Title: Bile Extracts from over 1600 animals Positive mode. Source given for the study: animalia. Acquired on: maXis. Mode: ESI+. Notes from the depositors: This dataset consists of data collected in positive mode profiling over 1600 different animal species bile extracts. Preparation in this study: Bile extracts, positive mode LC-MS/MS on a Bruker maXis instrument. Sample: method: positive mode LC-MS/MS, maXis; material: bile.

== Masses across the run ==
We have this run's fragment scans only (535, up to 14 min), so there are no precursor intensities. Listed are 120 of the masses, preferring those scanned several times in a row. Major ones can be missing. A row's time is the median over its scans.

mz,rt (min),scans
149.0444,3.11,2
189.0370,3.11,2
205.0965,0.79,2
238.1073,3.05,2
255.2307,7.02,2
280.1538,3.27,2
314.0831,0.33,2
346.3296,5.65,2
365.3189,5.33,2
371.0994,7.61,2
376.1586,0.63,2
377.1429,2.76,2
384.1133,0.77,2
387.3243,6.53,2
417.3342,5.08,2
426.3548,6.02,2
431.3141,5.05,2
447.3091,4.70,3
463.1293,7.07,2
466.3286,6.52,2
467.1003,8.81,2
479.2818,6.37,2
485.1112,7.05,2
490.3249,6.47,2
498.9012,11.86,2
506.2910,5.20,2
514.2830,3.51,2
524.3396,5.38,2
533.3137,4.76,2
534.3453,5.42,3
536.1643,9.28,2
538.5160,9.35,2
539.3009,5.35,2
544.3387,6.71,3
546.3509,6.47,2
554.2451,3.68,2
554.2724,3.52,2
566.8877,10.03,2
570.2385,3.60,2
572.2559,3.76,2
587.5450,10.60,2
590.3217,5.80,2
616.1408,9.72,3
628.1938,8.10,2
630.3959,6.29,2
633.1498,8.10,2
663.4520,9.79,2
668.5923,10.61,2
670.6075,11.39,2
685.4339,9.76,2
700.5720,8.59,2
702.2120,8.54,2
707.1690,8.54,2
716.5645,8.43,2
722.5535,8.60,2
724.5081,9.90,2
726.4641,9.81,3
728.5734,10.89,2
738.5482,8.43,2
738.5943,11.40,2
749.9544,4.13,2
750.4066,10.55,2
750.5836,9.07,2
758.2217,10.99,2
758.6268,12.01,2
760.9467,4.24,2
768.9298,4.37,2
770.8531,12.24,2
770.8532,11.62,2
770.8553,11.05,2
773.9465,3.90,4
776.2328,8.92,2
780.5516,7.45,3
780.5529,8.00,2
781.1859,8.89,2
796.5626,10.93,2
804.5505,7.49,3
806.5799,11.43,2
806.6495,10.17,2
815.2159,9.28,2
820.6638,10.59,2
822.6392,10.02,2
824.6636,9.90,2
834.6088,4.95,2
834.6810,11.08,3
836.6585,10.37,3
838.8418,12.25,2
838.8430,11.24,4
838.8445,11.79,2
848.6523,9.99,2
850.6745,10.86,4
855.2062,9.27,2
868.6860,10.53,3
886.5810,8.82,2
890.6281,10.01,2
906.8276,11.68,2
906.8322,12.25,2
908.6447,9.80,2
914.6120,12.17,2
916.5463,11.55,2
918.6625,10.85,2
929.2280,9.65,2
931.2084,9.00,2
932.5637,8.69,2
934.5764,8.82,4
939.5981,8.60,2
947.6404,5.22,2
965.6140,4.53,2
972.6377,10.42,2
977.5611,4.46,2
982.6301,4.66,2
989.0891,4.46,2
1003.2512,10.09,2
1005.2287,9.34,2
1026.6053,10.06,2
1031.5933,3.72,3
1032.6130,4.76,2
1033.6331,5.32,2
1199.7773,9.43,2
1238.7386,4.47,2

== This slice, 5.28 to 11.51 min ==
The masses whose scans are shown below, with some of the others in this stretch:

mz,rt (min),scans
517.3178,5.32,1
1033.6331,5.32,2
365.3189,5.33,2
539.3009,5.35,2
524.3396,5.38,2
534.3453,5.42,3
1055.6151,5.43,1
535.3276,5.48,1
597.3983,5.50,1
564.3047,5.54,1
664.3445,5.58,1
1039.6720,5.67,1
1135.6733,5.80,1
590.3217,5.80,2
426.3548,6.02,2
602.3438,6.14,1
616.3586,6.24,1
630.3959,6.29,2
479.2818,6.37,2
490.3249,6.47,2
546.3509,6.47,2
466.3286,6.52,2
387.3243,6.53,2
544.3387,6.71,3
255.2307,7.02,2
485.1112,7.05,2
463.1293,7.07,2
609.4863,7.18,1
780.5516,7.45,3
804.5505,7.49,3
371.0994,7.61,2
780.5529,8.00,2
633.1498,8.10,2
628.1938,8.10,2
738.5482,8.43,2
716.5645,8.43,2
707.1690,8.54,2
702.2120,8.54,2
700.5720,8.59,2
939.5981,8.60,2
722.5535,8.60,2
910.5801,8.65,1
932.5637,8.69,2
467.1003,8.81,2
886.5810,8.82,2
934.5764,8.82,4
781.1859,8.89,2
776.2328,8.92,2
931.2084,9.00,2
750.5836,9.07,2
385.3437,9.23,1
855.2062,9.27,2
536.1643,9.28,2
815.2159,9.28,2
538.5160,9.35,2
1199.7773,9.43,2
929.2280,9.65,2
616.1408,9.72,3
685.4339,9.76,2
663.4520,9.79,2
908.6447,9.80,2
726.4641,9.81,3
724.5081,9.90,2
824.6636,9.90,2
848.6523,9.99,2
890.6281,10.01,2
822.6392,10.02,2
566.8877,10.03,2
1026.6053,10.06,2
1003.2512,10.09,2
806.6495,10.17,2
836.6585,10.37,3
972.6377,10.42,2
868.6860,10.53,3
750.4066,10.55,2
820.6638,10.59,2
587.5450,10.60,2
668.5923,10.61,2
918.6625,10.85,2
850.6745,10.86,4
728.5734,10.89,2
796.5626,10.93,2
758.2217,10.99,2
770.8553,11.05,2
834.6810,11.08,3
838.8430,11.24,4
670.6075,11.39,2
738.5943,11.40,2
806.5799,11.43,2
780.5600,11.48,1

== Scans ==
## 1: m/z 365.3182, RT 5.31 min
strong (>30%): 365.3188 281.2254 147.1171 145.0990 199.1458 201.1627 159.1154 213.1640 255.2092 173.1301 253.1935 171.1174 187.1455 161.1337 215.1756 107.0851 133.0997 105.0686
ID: Ion formula probably C27H41+. Estimated probability 0.79.
Assigned peaks: 105.0686 C8H9+; 107.0851 C8H11+; 133.0997 C10H13+; 145.0990 C11H13+; 147.1171 C11H15+; 159.1154 C12H15+; 171.1174 C13H15+; 173.1301 C13H17+; 187.1455 C14H19+; 199.1458 C15H19+; 201.1627 C15H21+; 213.1640 C16H21+; 253.1935 C19H25+; 255.2092 C19H27+; 281.2254 C21H29+ loss of C6H12; 365.3188 C27H41+ precursor

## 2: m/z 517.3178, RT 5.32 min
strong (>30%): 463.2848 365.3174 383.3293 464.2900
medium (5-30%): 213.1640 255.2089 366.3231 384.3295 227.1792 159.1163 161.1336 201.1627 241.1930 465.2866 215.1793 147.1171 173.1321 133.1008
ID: Level 3: related to the [M+H]+ ion of 5beta-Cholestane-3alpha,7alpha,12alpha,26-tetrol, CC(CO)CCCC(C)C1CCC2C3C(O)CC4CC(O)CCC4(C)C3CC(O)C12C, with +O3S (+79.9568 Da). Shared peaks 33, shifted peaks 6. So [M+H]+ of C27H48O7S. Treat the relationship as a lead only.
Assigned peaks: 133.1008 C10H13+; 147.1171 C11H15+; 159.1163 C12H15+; 161.1336 C9H21S+; 173.1321 C13H17+; 201.1627 C15H21+; 213.1640 C16H21+; 215.1793 C16H23+; 227.1792 C17H23+; 241.1930 C18H25+; 255.2089 C19H27+; 383.3293 C24H47OS+; 463.2848 C27H43O4S+ loss of 3 H2O

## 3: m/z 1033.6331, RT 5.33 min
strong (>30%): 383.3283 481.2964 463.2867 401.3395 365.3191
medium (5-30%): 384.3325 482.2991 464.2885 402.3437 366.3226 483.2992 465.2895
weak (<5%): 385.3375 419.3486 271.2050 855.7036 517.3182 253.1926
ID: Comes out with scan 2, and the two masses fit one molecule, C27H48O7S, as [M+H]+ there and [2M+H]+ here. So this ion is probably C54H97O14S2+.
Assigned peaks: 383.3283 C27H43O+

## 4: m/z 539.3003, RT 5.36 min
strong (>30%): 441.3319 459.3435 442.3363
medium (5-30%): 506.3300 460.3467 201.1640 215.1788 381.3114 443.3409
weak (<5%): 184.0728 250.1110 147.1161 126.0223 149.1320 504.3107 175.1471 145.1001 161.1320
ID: Appears at about the same time as scan 2, and together they fit one molecule, C27H48O7S, as [M+H]+ there and [M+Na]+ here. That would make the ion C27H48NaO7S+.
Assigned peaks: 201.1640 C15H21+; 215.1788 C16H23+; 441.3319 C27H46NaO3+ loss of H2O4S; 459.3435 C27H48NaO4+ loss of SO3

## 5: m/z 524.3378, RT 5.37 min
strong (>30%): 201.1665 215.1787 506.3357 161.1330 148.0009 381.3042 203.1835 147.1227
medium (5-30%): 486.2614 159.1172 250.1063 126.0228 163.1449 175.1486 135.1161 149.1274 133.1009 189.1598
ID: Ion formula probably C29H50NO5S+. Estimated probability 0.56.
Assigned peaks: 126.0228 C2H8NO3S+; 133.1009 C10H13+; 135.1161 C10H15+; 159.1172 C12H15+; 161.1330 C12H17+; 175.1486 C13H19+; 201.1665 C12H25S+; 203.1835 C12H27S+; 215.1787 C16H23+; 250.1063 C13H16NO4+

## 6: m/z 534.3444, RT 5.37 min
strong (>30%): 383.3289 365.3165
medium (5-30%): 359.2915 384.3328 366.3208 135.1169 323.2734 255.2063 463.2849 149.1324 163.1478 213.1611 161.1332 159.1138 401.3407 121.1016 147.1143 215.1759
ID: Ion formula probably C27H52NO7S+. Estimated probability 0.69.
Assigned peaks: 121.1016 C9H13+; 135.1169 C10H15+; 149.1324 C11H17+; 163.1478 C12H19+; 213.1611 C16H21+; 359.2915 C24H39O2+; 383.3289 C24H47OS+; 401.3407 C24H49O2S+; 463.2849 C27H43O4S+

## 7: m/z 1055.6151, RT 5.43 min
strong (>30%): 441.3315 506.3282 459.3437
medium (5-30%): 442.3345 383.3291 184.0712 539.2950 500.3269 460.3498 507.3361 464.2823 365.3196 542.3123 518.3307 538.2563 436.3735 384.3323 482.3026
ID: Likely formula C27H48O7S ([2M+Na]+, ion C54H96NaO14S2+). Estimated probability 0.86. Likely class: Steroids and steroid derivatives. This ion alone may not settle the call.
Assigned peaks: 507.3361 C26H51O7S+

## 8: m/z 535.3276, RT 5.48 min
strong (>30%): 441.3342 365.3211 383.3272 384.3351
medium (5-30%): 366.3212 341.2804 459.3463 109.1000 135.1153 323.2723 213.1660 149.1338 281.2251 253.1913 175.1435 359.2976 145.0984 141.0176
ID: Ion formula probably C30H47O8+. Estimated probability 0.54.
Assigned peaks: 109.1000 C8H13+; 135.1153 C10H15+; 141.0176 C6H5O4+; 281.2251 C21H29+; 323.2723 C24H35+; 341.2804 C24H37O+; 365.3211 C27H41+; 383.3272 C27H43O+

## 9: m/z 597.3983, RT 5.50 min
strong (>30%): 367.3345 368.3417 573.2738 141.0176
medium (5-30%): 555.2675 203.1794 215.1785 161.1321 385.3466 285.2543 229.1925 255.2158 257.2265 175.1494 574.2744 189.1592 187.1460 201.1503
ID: Likely formula C33H56O9 ([M+H]+, ion C33H57O9+). Estimated probability 0.80. Likely class: Steroids and steroid derivatives. This scan alone may not settle the call.
Assigned peaks: 141.0176 C6H5O4+; 161.1321 C12H17+; 187.1460 C14H19+; 203.1794 C15H23+; 215.1785 C16H23+; 229.1925 C17H25+; 257.2265 C19H29+; 285.2543 C21H33+; 367.3345 C27H43+; 385.3466 C27H45O+

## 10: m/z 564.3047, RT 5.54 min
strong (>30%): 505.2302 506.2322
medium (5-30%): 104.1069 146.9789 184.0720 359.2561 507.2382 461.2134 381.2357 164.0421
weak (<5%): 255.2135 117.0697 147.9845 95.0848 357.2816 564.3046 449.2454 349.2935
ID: A weak lead: LPC 20:5, C28H48NO7P, [M+Na]+. Estimated probability 0.70.
Assigned peaks: 95.0848 C7H11+; 104.1069 C5H14NO+; 117.0697 C9H9+; 505.2302 C25H39NaO7P+ loss of C3H9N

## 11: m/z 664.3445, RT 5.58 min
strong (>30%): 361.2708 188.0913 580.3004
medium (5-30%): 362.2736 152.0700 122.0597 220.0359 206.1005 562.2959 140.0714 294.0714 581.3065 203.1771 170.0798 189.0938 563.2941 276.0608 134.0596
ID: Likely formula C31H54NO12P ([M+H]+, ion C31H55NO12P+). Estimated probability 0.81.
Assigned peaks: 122.0597 C7H8NO+; 134.0596 C8H8NO+; 152.0700 C8H10NO2+; 170.0798 C8H12NO3+; 188.0913 C8H14NO4+; 203.1771 C15H23+; 206.1005 C8H16NO5+; 220.0359 C7H11NO5P+; 276.0608 C10H15NO6P+; 294.0714 C10H17NO7P+; 361.2708 C23H37O3+; 563.2941 C27H48O10P+; 580.3004 C30H47NO8P+
Candidates for C31H54NO12P [M+H]+, with the chance of each: CCCCCC=CCC=CCC=CCC=CCCCC(=O)OC(CO)COP(=O)(O)OCCNCC1(O)OCC(O)C(O)C1O (in silico) (0.13); CCCCCC=CCC=CCC=CCC=CCCCC(=O)OCC(O)COP(=O)(O)OCCNCC1(O)OCC(O)C(O)C1O (in silico) (0.06); something else (0.81)

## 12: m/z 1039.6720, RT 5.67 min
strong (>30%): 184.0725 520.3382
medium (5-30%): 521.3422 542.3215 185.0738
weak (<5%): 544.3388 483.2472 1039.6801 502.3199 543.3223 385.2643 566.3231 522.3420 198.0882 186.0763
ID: Ion formula probably C52H101N2O14P2+. Estimated probability 0.78. Likely class: Glycerophospholipids.
Assigned peaks: 184.0725 C5H15NO4P+

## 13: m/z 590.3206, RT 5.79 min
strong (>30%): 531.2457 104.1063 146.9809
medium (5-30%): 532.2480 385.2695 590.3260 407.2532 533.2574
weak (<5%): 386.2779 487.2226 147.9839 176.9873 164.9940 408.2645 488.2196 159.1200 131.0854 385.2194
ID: A weak lead: LPC 22:6, C30H50NO7P, [M+Na]+. Estimated probability 0.63.
Assigned peaks: 104.1063 C5H14NO+; 146.9809 C2H5NaO4P+; 531.2457 C27H41NaO7P+ loss of C3H9N; 533.2574 C27H43NaO7P+ loss of C3H7N

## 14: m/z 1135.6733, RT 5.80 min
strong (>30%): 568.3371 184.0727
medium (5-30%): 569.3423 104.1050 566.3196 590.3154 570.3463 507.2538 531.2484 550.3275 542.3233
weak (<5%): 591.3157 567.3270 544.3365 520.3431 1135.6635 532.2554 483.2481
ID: Appears at about the same time as scan 13, and together they fit one molecule, C30H50NO7P, as [M+Na]+ there and [2M+H]+ here. So this ion is probably C60H101N2O14P2+.

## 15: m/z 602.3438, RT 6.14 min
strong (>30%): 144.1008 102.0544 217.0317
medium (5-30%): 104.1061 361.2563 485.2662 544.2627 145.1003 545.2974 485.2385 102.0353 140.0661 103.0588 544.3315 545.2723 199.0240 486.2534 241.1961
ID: By mass alone: 145.1003 C11H13+, 104.1061 C5H14NO+, 102.0544 C4H8NO2+.

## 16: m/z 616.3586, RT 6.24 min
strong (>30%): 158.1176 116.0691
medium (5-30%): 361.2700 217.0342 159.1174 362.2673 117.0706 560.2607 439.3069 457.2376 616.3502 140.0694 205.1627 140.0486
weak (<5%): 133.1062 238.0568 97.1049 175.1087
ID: Probably PC 21:1;O, C29H56NO9P, as [M+Na]+. This scan alone may not settle the call. Estimated probability 0.88.
Assigned peaks: 116.0691 C5H10NO2+; 140.0486 C10H6N+; 140.0694 C7H10NO2+; 158.1176 C8H16NO2+; 159.1174 C12H15+; 175.1087 C10H16NaO+; 616.3502 C29H56NNaO9P+ precursor

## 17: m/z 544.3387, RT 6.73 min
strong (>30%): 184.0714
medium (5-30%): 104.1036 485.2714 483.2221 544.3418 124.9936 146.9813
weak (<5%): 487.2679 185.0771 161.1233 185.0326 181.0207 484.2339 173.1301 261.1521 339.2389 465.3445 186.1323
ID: Ion formula probably C26H52NNaO7P+. Estimated probability 0.61. Likely class: Glycerophospholipids.
Assigned peaks: 146.9813 C2H5NaO4P+

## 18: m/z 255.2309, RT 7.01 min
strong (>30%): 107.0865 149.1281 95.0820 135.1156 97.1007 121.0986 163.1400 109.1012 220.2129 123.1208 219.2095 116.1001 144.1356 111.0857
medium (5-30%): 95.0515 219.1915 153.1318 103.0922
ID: Likely formula C16H30O2 ([M+H]+, ion C16H31O2+). Some main peaks are unassigned, so the spectrum may be mixed.

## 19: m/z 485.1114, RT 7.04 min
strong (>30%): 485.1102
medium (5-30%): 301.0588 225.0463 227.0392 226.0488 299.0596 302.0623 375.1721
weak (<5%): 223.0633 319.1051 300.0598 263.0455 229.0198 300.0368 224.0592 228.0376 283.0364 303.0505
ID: Reads as siloxane background ion. Estimated probability 0.87.

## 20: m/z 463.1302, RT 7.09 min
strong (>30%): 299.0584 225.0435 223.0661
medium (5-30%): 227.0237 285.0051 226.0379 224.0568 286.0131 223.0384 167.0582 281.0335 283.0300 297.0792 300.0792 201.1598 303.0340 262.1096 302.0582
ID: Reads as siloxane background ion. Estimated probability 0.81.

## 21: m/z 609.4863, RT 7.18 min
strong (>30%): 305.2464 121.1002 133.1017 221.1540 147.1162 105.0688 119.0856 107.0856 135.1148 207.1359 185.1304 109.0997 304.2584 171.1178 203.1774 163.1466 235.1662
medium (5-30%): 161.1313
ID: Ion formula probably C40H65O4+. Estimated probability 0.80.
Assigned peaks: 105.0688 C8H9+; 107.0856 C8H11+; 109.0997 C8H13+; 119.0856 C9H11+; 121.1002 C9H13+; 133.1017 C10H13+; 135.1148 C10H15+; 147.1162 C11H15+; 161.1313 C12H17+; 163.1466 C12H19+; 185.1304 C14H17+; 203.1774 C15H23+; 207.1359 C13H19O2+; 221.1540 C14H21O2+; 235.1662 C15H23O2+; 305.2464 C20H33O2+

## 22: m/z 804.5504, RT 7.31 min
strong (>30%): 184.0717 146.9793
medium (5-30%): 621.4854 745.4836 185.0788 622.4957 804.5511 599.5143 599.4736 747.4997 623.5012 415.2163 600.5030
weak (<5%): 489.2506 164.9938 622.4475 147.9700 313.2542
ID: Probably PC 38:7, C46H78NO8P, as [M+H]+. Estimated probability 0.89.
Assigned peaks: 164.9938 C4H6O5P+; 184.0717 C5H15NO4P+; 185.0788 C9H13O4+; 599.4736 C35H68O5P+; 804.5511 C46H79NO8P+ precursor

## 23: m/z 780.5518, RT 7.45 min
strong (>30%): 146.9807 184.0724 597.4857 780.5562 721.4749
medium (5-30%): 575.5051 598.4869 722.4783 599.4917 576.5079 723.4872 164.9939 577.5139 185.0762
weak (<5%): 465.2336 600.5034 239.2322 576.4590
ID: Ion formula probably C42H80NNaO8P+. Estimated probability 0.62. Likely class: Glycerophospholipids.
Assigned peaks: 146.9807 C2H5NaO4P+; 465.2336 C23H39NaO6P+; 721.4749 C39H71NaO8P+ loss of C3H9N; 723.4872 C39H73NaO8P+ loss of C3H7N; 780.5562 C42H80NNaO8P+ precursor

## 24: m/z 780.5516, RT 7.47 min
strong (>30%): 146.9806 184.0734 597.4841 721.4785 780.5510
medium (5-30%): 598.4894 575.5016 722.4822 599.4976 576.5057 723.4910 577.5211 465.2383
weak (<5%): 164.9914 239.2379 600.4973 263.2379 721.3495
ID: Likely formula C42H80NO8P ([M+Na]+, ion C42H80NNaO8P+). Estimated probability 0.73. Likely class: Glycerophospholipids.
Assigned peaks: 146.9806 C2H5NaO4P+; 164.9914 C2H7NaO5P+; 465.2383 C23H39NaO6P+; 721.4785 C39H71NaO8P+ loss of C3H9N; 723.4910 C39H73NaO8P+ loss of C3H7N; 780.5510 C42H80NNaO8P+ precursor

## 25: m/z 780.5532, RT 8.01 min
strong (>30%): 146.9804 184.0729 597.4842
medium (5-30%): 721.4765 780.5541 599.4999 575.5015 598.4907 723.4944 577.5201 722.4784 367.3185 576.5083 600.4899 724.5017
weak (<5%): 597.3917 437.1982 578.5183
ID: Likely formula C42H80NO8P ([M+Na]+, ion C42H80NNaO8P+). Estimated probability 0.72. Likely class: Glycerophospholipids.
Assigned peaks: 146.9804 C2H5NaO4P+; 597.3917 C33H58O7P+; 721.4765 C39H71NaO8P+ loss of C3H9N; 723.4944 C39H73NaO8P+ loss of C3H7N; 780.5541 C42H80NNaO8P+ precursor

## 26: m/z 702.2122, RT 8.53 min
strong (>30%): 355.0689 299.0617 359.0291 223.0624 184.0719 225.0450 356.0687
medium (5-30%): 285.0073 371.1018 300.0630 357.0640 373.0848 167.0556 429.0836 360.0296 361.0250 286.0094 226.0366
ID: Reads as siloxane background ion. Estimated probability 0.95.

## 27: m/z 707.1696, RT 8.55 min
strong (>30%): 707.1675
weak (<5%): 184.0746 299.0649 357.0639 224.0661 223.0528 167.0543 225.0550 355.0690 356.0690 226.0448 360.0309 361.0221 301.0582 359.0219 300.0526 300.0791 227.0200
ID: Reads as siloxane background ion. This scan alone may not settle the call. Estimated probability 0.93.

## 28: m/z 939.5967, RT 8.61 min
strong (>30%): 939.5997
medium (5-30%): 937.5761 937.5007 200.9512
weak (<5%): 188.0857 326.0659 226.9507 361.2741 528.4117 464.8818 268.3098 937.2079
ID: Ion formula probably C51H88O13P+. This scan alone may not settle the call.

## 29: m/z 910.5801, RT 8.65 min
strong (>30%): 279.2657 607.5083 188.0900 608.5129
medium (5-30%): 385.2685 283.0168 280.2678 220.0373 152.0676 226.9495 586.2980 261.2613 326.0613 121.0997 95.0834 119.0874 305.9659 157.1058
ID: [M+H]+ of C49H84NO12P; a weak lead is CCC=CCC=CCC=CCC=CCC=CCC=CCCC(=O)OC(COC=CCCCCCCCCCCCCCC)COP(=O)(O)OCCNCC1(O)OCC(O)C(O)C1O or something close to it. Estimated probability 0.54.
Assigned peaks: 121.0997 C9H13+; 188.0900 C8H14NO4+; 279.2657 C19H35O+; 586.2980 C25H49NO12P+; 608.5129 C37H71NO3P+

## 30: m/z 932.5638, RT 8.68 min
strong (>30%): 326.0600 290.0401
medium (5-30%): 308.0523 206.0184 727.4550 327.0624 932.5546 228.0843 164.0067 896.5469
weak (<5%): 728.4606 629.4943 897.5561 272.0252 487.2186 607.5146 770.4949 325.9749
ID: Elutes with scan 29, and together they fit one molecule, C49H84NO12P, as [M+H]+ there and [M+Na]+ here. The ion is then C49H84NNaO12P+.
Assigned peaks: 164.0067 C2H8NNaO4P+; 932.5546 C49H84NNaO12P+ precursor
Candidates for C49H84NO12P [M+Na]+, with the chance of each: CCC=CCC=CCC=CCC=CCC=CCC=CCCC(=O)OC(COC=CCCCCCCCCCCCCCC)COP(=O)(O)OCCNCC1(O)OCC(O)C(O)C1O (0.45); something else (0.55)

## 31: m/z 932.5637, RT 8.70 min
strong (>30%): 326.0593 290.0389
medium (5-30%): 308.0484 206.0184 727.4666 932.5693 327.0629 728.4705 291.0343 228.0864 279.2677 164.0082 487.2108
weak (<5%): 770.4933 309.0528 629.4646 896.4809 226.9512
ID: Comes out with scan 29, and together they fit one molecule, C49H84NO12P, as [M+H]+ there and [M+Na]+ here. The ion is then C49H84NNaO12P+.
Assigned peaks: 164.0082 C2H8NNaO4P+; 228.0864 C10H14NO5+; 279.2677 C19H35O+
Candidates for C49H84NO12P [M+Na]+, with the chance of each: CCC=CCC=CCC=CCC=CCC=CCC=CCCC(=O)OC(COC=CCCCCCCCCCCCCCC)COP(=O)(O)OCCNCC1(O)OCC(O)C(O)C1O (0.45); something else (0.55)

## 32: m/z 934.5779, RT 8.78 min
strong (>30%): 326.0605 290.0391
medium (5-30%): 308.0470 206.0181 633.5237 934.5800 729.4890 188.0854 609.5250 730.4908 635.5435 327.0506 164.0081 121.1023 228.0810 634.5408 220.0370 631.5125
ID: Ion formula probably C51H85NO12P+. This ion alone may not settle the call. Estimated probability 0.53.
Assigned peaks: 228.0810 C17H10N+; 290.0391 C10H13NO7P+; 609.5250 C41H69O3+; 635.5435 C36H75O8+; 934.5800 C51H85NO12P+ precursor

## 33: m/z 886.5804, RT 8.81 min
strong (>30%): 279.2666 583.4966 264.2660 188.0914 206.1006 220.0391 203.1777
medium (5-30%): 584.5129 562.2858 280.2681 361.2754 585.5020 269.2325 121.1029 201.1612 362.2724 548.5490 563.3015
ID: Ion formula probably C47H85NO12P+. This ion alone may not settle the call. Estimated probability 0.59.
Assigned peaks: 188.0914 C8H14NO4+; 201.1612 C15H21+; 203.1777 C15H23+; 206.1006 C8H16NO5+; 264.2660 C18H34N+; 279.2666 C19H35O+; 584.5129 C35H71NO3P+

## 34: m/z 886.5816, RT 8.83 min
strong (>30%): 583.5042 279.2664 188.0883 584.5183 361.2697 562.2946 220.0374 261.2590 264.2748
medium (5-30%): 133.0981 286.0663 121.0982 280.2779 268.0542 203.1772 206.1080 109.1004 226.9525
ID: Ion formula probably C47H85NO12P+. This ion alone may not settle the call. Estimated probability 0.54.
Assigned peaks: 109.1004 C8H13+; 203.1772 C15H23+; 279.2664 C19H35O+; 361.2697 C23H37O3+; 562.2946 C23H49NO12P+; 583.5042 C39H67O3+

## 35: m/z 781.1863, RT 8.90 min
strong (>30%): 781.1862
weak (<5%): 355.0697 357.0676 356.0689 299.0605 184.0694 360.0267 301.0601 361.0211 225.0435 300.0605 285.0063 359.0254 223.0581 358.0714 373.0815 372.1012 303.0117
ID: Reads as siloxane background ion. Estimated probability 0.95.

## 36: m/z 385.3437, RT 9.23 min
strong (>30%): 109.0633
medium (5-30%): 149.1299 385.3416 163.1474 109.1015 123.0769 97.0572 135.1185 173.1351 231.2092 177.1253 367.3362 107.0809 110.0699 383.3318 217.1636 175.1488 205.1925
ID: Ion formula probably C27H45O+. Estimated probability 0.84.
Assigned peaks: 109.0633 C7H9O+; 109.1015 C8H13+; 163.1474 C12H19+; 175.1488 C13H19+; 177.1253 C12H17O+; 205.1925 C15H25+; 231.2092 C17H27+; 367.3362 C27H43+ loss of H2O; 385.3416 C27H45O+ precursor

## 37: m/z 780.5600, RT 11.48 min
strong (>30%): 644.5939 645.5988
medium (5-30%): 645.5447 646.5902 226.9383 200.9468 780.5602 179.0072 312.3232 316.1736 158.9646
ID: Ion formula probably C44H79NO8P+. This scan alone may not settle the call. Estimated probability 0.72.
Assigned peaks: 312.3232 C20H42NO+; 644.5939 C42H78NO3+; 645.5447 C41H73O5+

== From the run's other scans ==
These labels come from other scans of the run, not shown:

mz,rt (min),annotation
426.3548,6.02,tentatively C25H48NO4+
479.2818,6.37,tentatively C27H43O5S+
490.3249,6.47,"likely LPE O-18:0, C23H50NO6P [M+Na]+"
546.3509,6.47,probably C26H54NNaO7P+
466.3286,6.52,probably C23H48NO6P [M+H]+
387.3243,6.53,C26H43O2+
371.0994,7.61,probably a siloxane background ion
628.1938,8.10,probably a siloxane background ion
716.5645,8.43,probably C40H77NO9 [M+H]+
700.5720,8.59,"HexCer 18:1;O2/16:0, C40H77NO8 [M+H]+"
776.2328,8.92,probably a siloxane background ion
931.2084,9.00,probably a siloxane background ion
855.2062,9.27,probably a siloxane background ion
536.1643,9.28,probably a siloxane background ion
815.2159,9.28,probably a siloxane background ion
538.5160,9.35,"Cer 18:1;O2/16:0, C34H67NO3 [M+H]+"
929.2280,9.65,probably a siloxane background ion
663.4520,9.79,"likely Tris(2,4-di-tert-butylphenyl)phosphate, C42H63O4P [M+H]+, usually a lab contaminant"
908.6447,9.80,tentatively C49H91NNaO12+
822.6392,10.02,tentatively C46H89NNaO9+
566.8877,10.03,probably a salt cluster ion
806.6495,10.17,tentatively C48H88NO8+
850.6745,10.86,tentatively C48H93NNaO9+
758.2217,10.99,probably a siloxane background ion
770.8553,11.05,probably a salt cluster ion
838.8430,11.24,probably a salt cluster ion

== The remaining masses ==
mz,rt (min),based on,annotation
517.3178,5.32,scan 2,probably C27H48O7S [M+H]+
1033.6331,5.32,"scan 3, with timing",probably [2M+H]+ of the molecule that gives 517.3178 (C27H48O7S)
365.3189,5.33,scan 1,tentatively C27H41+
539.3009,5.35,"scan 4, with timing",probably [M+Na]+ of the molecule that gives 517.3178 (C27H48O7S)
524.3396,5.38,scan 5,tentatively C29H50NO5S+
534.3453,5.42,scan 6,tentatively C27H52NO7S+
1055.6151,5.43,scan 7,probably C27H48O7S [2M+Na]+
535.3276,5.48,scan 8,tentatively C30H47O8+
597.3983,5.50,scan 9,probably C33H56O9 [M+H]+
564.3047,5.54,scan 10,"tentatively LPC 20:5, C28H48NO7P [M+Na]+"
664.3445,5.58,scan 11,probably C31H54NO12P [M+H]+
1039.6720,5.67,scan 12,tentatively C52H101N2O14P2+
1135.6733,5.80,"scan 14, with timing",probably [2M+H]+ of the molecule that gives 590.3217 (tentatively LPC 22:6)
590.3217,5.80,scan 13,"tentatively LPC 22:6, C30H50NO7P [M+Na]+"
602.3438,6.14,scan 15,unknown
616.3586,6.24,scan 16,"likely PC 21:1;O, C29H56NO9P [M+Na]+"
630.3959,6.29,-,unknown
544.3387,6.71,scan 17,tentatively C26H52NNaO7P+
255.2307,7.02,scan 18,probably C16H30O2 [M+H]+ (the spectrum may be mixed)
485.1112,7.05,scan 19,probably a siloxane background ion
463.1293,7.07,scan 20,probably a siloxane background ion
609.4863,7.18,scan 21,tentatively C40H65O4+
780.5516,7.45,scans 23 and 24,probably C42H80NO8P [M+Na]+
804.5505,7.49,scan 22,"likely PC 38:7, C46H78NO8P [M+H]+"
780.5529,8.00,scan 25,probably C42H80NO8P [M+Na]+
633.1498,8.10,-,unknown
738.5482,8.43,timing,probably [M+Na]+ of the molecule that gives 716.5645 (C40H77NO9)
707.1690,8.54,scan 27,probably a siloxane background ion
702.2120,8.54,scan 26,probably a siloxane background ion
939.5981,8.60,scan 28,tentatively C51H88O13P+
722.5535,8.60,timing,probably [M+Na]+ of the molecule that gives 700.5720 (HexCer 18:1;O2/16:0)
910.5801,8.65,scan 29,"tentatively CCC=CCC=CCC=CCC=CCC=CCC=CCCC(=O)OC(COC=CCCCCCCCCCCCCCC)COP(=O)(O)OCCNCC1(O)OCC(O)C(O)C1O or an isomer, C49H84NO12P [M+H]+"
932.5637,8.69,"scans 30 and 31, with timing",probably [M+Na]+ of the molecule that gives 910.5801 (C49H84NO12P)
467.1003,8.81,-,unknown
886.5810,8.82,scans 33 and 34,tentatively C47H85NO12P+
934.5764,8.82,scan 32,tentatively C51H85NO12P+
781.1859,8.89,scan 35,probably a siloxane background ion
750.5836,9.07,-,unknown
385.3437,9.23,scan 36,tentatively C27H45O+
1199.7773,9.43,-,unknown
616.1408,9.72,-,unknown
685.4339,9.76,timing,"probably [M+Na]+ of the molecule that gives 663.4520 (likely Tris(2,4-di-tert-butylphenyl)phosphate), usually a lab contaminant"
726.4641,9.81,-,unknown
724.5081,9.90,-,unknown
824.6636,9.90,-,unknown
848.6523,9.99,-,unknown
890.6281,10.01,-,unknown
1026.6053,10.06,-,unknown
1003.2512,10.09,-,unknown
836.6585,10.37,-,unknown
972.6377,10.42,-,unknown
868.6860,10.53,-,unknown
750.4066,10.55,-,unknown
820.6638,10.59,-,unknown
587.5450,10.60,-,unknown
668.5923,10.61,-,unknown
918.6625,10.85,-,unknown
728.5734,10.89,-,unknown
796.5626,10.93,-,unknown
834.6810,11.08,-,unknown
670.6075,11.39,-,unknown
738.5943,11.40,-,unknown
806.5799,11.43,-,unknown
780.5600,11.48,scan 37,tentatively C44H79NO8P+

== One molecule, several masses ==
- At 5.32 min, 3 masses probably come from one molecule, C27H48O7S: 517.3178 [M+H]+, 539.3009 [M+Na]+ and 1033.6331 [2M+H]+.
- At 5.80 min, 2 masses probably come from one molecule, tentatively LPC 22:6 (C30H50NO7P): 590.3217 [M+Na]+ and 1135.6733 [2M+H]+.
- At 8.43 min, 2 masses probably come from one molecule, C40H77NO9: 716.5645 [M+H]+ and 738.5482 [M+Na]+.
- At 8.59 min, 2 masses probably come from one molecule, HexCer 18:1;O2/16:0 (C40H77NO8): 700.5720 [M+H]+ and 722.5535 [M+Na]+.
- At 8.65 min, 2 masses probably come from one molecule, tentatively CCC=CCC=CCC=CCC=CCC=CCC=CCCC(=O)OC(COC=CCCCCCCCCCCCCCC)COP(=O)(O)OCCNCC1(O)OCC(O)C(O)C1O or an isomer (C49H84NO12P): 910.5801 [M+H]+ and 932.5637 [M+Na]+.
- At 9.79 min, 2 masses probably come from one molecule, likely Tris(2,4-di-tert-butylphenyl)phosphate (C42H63O4P), usually a lab contaminant: 663.4520 [M+H]+ and 685.4339 [M+Na]+.